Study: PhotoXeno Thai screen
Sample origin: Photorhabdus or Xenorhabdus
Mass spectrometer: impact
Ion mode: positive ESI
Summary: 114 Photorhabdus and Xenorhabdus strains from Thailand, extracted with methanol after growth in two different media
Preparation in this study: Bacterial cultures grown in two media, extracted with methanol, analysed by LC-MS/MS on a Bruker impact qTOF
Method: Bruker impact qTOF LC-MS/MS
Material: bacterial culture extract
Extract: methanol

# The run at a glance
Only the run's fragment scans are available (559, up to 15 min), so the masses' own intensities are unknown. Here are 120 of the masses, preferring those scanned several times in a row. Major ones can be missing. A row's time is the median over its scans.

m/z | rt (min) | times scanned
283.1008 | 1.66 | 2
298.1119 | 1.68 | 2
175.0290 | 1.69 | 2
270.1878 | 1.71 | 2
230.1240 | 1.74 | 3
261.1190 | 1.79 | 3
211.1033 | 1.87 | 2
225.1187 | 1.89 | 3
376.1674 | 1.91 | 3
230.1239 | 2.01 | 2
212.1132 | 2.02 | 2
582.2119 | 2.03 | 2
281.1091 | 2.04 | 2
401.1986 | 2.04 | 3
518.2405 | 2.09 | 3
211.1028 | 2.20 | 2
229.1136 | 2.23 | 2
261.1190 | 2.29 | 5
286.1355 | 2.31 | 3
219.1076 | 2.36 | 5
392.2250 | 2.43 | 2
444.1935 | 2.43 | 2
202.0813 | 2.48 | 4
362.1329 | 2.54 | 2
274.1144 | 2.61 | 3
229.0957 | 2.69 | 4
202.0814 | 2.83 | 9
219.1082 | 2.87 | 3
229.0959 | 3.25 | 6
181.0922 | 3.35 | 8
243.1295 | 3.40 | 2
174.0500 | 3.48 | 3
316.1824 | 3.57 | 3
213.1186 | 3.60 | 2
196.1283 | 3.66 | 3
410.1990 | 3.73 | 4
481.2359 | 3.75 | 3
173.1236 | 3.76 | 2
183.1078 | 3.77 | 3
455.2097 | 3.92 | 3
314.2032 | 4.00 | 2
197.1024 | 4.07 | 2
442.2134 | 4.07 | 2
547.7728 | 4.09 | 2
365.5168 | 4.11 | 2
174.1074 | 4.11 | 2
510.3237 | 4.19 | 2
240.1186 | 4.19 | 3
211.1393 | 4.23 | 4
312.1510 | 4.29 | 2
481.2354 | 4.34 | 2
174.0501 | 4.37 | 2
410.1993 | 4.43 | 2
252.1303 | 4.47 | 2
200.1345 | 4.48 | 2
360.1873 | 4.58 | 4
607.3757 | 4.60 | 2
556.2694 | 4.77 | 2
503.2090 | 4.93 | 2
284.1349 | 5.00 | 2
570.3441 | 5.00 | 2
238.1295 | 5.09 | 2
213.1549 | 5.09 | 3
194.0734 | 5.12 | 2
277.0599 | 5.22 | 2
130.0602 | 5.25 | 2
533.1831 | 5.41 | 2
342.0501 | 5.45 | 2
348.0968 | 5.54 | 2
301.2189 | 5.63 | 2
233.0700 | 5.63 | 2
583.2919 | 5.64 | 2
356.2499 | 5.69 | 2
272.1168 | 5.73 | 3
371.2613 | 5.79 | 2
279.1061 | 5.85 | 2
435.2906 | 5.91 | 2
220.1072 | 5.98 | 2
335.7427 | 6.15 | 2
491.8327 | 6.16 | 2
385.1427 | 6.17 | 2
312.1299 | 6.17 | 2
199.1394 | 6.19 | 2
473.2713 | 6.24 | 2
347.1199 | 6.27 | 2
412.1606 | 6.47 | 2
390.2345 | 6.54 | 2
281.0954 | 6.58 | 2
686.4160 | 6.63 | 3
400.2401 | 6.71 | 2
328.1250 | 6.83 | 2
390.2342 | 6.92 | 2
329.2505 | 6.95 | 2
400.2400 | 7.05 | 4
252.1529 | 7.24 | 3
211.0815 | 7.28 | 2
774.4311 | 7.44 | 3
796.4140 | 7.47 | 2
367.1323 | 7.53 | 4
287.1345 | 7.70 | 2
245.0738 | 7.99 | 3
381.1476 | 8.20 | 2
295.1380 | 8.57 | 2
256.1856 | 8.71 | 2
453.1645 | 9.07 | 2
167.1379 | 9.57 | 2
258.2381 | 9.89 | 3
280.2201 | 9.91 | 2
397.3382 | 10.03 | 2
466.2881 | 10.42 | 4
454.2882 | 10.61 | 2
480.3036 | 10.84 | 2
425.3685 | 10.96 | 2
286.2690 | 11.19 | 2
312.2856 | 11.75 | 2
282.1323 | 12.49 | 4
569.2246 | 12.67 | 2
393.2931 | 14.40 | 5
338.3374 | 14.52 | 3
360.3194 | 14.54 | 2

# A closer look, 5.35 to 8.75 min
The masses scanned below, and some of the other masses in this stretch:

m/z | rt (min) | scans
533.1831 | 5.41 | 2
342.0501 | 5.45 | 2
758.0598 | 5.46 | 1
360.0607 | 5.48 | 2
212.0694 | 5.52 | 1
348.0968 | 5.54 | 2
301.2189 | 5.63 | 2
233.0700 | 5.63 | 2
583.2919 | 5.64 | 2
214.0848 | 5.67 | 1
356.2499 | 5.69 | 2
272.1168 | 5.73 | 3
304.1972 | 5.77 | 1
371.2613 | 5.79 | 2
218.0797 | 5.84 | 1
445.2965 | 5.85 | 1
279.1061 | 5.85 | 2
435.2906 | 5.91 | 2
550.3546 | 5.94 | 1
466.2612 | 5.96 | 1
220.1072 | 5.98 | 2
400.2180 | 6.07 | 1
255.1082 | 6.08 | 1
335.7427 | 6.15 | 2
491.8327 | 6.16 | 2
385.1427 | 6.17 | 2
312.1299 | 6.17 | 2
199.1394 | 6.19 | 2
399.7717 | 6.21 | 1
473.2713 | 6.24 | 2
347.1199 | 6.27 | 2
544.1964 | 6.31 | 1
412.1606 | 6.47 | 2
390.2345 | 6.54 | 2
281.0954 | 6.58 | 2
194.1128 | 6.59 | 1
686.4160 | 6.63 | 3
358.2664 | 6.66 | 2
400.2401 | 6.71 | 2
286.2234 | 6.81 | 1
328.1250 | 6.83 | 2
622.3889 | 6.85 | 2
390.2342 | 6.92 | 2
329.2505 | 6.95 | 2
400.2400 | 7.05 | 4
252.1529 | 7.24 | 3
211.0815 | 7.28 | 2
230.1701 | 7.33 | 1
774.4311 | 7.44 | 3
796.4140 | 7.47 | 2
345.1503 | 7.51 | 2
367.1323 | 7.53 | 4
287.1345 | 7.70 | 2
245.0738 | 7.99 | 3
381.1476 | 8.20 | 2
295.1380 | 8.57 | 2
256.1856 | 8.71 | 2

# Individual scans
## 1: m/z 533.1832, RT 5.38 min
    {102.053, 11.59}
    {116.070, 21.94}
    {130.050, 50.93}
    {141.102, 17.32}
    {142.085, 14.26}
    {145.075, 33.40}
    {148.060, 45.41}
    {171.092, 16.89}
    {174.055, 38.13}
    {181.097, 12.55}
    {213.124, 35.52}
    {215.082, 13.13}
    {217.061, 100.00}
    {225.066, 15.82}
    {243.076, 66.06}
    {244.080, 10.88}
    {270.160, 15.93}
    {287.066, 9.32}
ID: By mass alone: 116.070 C5H10NO2+, 102.053 C4H8NO2+.

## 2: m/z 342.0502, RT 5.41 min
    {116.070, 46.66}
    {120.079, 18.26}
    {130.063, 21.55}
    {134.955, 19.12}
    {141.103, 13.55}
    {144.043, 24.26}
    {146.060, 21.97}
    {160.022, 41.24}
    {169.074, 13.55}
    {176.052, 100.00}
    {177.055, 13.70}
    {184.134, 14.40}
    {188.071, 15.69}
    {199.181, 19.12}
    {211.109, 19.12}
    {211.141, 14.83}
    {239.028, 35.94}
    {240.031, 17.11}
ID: Tentative composition C16H12N3O4S+. This scan alone may not settle the call.

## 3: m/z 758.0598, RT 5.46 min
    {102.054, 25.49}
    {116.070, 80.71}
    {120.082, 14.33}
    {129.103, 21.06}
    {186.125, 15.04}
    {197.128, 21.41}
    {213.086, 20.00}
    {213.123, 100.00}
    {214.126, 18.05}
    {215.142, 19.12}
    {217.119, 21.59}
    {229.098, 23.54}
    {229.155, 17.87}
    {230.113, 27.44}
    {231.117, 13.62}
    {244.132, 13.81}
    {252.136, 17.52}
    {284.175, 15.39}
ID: By mass alone: 129.103 C6H13N2O+, 116.070 C5H10NO2+, 102.054 C4H8NO2+.

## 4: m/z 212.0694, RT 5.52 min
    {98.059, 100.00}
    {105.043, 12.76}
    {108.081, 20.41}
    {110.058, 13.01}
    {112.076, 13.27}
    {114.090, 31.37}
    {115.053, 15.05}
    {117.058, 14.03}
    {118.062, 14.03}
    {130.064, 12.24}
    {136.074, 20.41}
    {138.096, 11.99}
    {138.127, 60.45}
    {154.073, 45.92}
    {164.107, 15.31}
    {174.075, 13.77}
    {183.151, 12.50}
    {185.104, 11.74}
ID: By mass alone: 108.081 C7H10N+.

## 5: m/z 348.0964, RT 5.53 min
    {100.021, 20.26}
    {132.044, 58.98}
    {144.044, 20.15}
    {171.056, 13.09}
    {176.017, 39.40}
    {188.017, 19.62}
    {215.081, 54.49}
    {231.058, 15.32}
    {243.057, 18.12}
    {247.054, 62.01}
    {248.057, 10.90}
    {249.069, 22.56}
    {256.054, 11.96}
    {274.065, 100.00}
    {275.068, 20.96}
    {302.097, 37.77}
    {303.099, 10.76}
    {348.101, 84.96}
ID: Probably not a sample metabolite as such: calcium adduct ion, CaC9H26NO8S+. Estimated probability 0.57.

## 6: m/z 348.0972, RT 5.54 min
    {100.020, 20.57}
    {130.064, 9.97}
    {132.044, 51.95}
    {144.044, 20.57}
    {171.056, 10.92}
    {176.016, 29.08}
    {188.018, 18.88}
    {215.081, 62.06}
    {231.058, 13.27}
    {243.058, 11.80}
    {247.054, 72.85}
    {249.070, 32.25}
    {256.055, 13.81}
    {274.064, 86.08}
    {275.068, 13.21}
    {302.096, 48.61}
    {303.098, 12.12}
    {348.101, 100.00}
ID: Probably not a sample metabolite as such: calcium adduct ion, CaC9H26NO8S+. Estimated probability 0.57.

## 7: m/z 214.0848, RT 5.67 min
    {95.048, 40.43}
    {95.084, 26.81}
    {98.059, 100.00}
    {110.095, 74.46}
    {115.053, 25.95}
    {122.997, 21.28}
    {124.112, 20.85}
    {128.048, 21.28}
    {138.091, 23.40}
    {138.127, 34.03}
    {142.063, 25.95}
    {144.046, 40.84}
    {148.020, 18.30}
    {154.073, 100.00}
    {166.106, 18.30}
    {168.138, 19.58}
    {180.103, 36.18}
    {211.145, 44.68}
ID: Ranked ion formulas (unconfirmed): C13H12NO2+, score 0.72. Under C13H12NO2+: fragment formulas: 142.063 C10H8N+, 128.048 C9H6N+, 115.053 C9H7+, 98.059 C5H8NO+, 95.048 C6H7O+.

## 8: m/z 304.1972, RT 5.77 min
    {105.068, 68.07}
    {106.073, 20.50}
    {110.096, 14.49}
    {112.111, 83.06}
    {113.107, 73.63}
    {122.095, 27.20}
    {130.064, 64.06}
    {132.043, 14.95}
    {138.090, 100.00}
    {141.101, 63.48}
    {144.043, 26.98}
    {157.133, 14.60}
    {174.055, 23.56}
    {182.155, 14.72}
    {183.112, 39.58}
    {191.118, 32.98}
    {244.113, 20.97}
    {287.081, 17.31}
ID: By mass alone: 113.107 C6H13N2+, 112.111 C7H14N+.

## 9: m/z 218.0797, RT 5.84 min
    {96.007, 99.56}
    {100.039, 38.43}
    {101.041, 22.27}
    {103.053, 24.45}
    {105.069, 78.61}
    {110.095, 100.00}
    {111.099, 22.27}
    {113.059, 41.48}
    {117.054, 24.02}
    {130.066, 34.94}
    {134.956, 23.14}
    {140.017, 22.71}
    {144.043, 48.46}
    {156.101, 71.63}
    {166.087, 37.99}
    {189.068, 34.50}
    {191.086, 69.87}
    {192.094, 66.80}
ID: Tentative composition C12H12NO3+.

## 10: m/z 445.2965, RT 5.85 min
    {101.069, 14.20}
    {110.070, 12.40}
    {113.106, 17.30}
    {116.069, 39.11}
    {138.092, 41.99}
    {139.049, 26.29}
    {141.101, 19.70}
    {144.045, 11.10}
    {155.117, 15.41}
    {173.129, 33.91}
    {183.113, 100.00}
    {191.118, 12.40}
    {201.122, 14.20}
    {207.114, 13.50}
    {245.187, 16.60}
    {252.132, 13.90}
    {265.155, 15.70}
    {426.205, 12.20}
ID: Ion C21H41N4O6+, likely [M+H]+ of C21H40N4O6; structure open. This scan alone may not settle the call. Estimated probability 0.79.
Fragment ions: 245.187: C12H25N2O3+; 201.122: C9H17N2O3+; 191.118: C11H15N2O+; 183.113: C9H15N2O2+; 173.129: C8H17N2O2+; 155.117: C8H15N2O+; 144.045: C9H6NO+; 141.101: C7H13N2O+; 139.049: C6H7N2O2+; 138.092: C8H12NO+; 116.069: C5H10NO2+; 113.106: C6H13N2+; 110.070: C5H8N3+; 101.069: C4H9N2O+

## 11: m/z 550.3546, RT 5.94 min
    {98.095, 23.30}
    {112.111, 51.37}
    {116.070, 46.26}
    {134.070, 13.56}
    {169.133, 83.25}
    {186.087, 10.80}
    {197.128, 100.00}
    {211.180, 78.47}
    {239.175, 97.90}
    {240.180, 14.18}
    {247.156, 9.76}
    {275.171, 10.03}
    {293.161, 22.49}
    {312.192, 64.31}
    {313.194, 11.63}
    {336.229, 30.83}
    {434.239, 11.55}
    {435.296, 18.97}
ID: By mass alone: 116.070 C5H10NO2+, 112.111 C7H14N+, 98.095 C6H12N+.

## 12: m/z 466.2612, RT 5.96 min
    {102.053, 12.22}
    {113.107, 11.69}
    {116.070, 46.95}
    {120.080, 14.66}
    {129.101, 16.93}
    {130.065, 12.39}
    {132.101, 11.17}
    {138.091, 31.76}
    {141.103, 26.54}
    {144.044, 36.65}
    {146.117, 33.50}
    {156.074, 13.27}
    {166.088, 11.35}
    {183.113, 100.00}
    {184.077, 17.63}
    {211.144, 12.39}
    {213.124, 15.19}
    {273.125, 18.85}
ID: By mass alone: 116.070 C5H10NO2+, 113.107 C6H13N2+, 102.053 C4H8NO2+.

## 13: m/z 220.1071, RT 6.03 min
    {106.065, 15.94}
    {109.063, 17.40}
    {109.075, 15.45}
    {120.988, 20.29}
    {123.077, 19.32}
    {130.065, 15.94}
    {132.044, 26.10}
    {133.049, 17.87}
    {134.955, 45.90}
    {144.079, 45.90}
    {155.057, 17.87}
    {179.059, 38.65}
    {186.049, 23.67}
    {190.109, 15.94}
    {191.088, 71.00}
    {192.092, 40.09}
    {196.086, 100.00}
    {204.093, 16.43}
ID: No confident match or formula.

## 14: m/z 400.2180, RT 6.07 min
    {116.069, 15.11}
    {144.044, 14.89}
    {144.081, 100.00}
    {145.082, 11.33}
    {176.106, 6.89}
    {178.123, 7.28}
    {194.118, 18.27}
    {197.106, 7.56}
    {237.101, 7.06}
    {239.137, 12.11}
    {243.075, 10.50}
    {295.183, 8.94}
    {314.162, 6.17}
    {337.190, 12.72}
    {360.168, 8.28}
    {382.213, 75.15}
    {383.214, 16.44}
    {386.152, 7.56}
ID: Ion C22H30N3O4+, likely [M+H]+ of C22H29N3O4; structure open. Estimated probability 0.86.
Fragment ions: 382.213: C22H28N3O3+ loss of H2O; 337.190: C21H25N2O2+ loss of CH5NO2; 314.162: C21H20N3+; 243.075: C13H11N2O3+ loss of C9H19NO; 239.137: C12H19N2O3+ loss of C10H11NO; 237.101: C15H13N2O+ loss of C7H17NO3; 197.106: C13H13N2+; 194.118: C11H16NO2+; 178.123: C11H16NO+; 176.106: C11H14NO+; 144.081: C10H10N+; 144.044: C9H6NO+; 116.069: C5H10NO2+

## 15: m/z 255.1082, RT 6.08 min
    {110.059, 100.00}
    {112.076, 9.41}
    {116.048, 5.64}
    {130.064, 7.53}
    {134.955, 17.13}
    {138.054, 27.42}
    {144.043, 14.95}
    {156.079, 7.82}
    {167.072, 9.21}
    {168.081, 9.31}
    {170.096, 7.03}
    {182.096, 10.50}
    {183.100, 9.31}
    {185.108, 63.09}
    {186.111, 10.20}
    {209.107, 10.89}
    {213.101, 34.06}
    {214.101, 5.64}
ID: Tentative composition C15H15N2O2+. This scan alone may not settle the call. Estimated probability 0.68.
Ranked candidates for C15H14N2O2 [M+H]+: 3-[2-(1H-indol-3-yl)-2-oxoethylidene]piperidin-2-one, O=C1NCCCC1=CC(=O)c1c[nH]c2ccccc12 (0.16); none of these (0.84)
Fragment ions: 213.101: C13H13N2O+ loss of C2H2O; 209.107: C14H13N2+ loss of CH2O2; 185.108: C12H13N2+ loss of C3H2O2; 182.096: C13H12N+ loss of C2H3NO2; 170.096: C12H12N+ loss of C3H3NO2; 168.081: C12H10N+ loss of C3H5NO2; 156.079: C11H10N+ loss of C4H5NO2; 144.043: C9H6NO+ loss of C6H9NO; 138.054: C7H8NO2+ loss of C8H7N; 130.064: C9H8N+ loss of C6H7NO2; 116.048: C8H6N+ loss of C7H9NO2; 112.076: C6H10NO+ loss of C9H5NO; 110.059: C6H8NO+ loss of C9H7NO

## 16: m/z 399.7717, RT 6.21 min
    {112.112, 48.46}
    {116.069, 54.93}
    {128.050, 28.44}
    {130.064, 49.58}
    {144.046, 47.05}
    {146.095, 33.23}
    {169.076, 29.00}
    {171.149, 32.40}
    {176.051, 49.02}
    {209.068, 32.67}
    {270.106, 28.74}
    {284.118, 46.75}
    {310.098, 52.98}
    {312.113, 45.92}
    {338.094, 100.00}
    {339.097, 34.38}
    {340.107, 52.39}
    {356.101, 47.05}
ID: By mass alone: 116.069 C5H10NO2+, 112.112 C7H14N+.

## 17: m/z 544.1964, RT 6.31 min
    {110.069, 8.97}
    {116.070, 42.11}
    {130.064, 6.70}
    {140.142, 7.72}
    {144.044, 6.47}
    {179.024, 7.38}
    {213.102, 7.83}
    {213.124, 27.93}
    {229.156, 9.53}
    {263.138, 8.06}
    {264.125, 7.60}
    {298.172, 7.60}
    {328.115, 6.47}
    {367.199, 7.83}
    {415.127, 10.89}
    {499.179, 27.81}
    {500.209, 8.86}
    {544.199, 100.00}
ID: Mass differences fit CO2 to 500.209, CH3NO to 499.179. By mass alone: 140.142 C9H18N+, 116.070 C5H10NO2+.

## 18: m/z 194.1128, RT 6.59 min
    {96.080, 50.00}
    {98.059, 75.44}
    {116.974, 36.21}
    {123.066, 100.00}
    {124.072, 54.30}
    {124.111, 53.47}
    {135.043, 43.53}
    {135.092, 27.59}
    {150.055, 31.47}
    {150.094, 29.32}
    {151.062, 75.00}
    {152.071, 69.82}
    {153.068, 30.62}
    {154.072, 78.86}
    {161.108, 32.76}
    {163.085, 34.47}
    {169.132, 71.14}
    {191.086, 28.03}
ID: Unknown.

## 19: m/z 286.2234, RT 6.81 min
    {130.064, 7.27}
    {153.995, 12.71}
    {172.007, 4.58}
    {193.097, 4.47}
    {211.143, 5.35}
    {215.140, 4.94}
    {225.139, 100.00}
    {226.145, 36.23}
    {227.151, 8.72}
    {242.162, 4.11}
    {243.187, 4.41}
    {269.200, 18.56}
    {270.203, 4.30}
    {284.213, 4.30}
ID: Ranked ion formulas (unconfirmed): C18H28N3+, score 0.45.

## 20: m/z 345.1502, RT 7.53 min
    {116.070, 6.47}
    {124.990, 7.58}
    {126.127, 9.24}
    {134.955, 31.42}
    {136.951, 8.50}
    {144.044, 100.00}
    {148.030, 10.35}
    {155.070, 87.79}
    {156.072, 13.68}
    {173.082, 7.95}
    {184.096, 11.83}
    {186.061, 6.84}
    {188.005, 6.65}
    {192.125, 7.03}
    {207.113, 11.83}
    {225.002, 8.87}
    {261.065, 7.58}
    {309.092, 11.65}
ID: Tentative composition C16H25O8+. This scan alone may not settle the call. Some main peaks are unassigned, so the spectrum may be mixed.

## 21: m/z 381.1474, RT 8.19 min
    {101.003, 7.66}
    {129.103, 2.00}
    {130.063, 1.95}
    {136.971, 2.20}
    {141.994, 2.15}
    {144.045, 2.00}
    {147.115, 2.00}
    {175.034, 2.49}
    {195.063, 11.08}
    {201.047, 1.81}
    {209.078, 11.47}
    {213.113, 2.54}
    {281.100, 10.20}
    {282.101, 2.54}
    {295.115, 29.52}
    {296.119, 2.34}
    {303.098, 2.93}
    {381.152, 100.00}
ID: Ion C17H26NaO8+, likely [M+Na]+ of C17H26O8; structure open. This scan alone may not settle the call. Estimated probability 0.92.
Ranked candidates for C17H26O8 [M+Na]+: CC1CCC(=O)OC(C)CC(=O)OC(C)CC(=O)OC(C)CC(=O)O1 (in silico) (0.14); CCC1CC(=O)OC(C)CC(=O)OC(C)CC(=O)OC(C)CC(=O)O1 (in silico) (0.04); none of these (0.82)
Fragment ions: 381.152: precursor; 213.113: C11H17O4+ loss of C6H9NaO4; 175.034: C8H8NaO3+

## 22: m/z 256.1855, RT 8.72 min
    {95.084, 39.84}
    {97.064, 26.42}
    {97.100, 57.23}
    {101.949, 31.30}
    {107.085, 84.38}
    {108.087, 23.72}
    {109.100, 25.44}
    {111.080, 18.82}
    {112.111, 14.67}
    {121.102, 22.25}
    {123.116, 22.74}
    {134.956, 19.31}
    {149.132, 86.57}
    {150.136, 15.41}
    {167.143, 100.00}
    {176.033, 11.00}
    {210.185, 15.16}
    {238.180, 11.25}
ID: By mass alone: 149.132 C11H17+, 121.102 C9H13+, 112.111 C7H14N+, 97.100 C7H13+.

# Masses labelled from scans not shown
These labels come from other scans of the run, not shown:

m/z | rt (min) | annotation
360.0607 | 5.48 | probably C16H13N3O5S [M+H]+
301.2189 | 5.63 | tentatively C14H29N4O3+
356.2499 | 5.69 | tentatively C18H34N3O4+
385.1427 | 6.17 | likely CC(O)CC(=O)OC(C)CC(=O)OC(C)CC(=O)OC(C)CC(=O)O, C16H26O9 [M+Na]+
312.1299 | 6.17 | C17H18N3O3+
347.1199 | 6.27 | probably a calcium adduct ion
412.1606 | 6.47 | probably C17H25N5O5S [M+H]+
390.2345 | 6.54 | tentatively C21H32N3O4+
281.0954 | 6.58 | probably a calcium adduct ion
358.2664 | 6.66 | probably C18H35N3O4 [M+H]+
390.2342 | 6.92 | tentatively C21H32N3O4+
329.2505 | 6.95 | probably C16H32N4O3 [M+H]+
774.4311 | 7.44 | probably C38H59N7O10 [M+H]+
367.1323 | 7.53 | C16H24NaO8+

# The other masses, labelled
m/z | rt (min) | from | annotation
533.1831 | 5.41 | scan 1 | unlabelled
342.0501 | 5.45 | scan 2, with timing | probably [M+H-H2O]+ of the molecule that gives 360.0607 (C16H13N3O5S)
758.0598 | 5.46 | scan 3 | unlabelled
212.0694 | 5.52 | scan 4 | unlabelled
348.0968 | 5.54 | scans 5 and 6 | probably a calcium adduct ion
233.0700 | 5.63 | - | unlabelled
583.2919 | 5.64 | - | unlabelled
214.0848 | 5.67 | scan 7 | unlabelled
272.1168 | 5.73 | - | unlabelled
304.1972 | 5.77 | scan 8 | unlabelled
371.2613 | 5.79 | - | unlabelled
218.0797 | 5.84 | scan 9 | tentatively C12H12NO3+
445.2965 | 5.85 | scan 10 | probably C21H40N4O6 [M+H]+
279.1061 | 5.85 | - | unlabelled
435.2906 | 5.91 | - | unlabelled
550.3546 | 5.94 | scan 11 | unlabelled
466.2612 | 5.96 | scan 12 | unlabelled
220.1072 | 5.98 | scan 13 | unlabelled
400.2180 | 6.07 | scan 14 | probably C22H29N3O4 [M+H]+
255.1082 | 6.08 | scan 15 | tentatively C15H15N2O2+
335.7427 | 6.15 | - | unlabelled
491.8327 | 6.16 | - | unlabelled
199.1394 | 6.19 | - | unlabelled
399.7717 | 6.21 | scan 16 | unlabelled
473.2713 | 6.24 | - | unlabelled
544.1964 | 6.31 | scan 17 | unlabelled
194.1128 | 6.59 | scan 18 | unlabelled
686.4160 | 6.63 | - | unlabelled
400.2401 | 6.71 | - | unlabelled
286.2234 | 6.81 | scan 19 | unlabelled
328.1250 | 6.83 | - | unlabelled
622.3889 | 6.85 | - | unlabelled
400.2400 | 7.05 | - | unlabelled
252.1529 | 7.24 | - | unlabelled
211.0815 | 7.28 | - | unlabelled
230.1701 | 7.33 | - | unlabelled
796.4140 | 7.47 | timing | probably [M+Na]+ of the molecule that gives 774.4311 (C38H59N7O10)
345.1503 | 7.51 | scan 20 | tentatively C16H25O8+ (the spectrum may be mixed)
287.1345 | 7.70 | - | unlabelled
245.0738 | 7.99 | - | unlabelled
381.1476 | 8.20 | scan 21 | probably C17H26O8 [M+Na]+
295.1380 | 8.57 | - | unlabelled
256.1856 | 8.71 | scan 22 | unlabelled

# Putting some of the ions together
- At 5.48 min, 2 masses probably come from one molecule, C16H13N3O5S: 360.0607 [M+H]+ and 342.0501 [M+H-H2O]+.
- At 7.44 min, 2 masses probably come from one molecule, C38H59N7O10: 774.4311 [M+H]+ and 796.4140 [M+Na]+.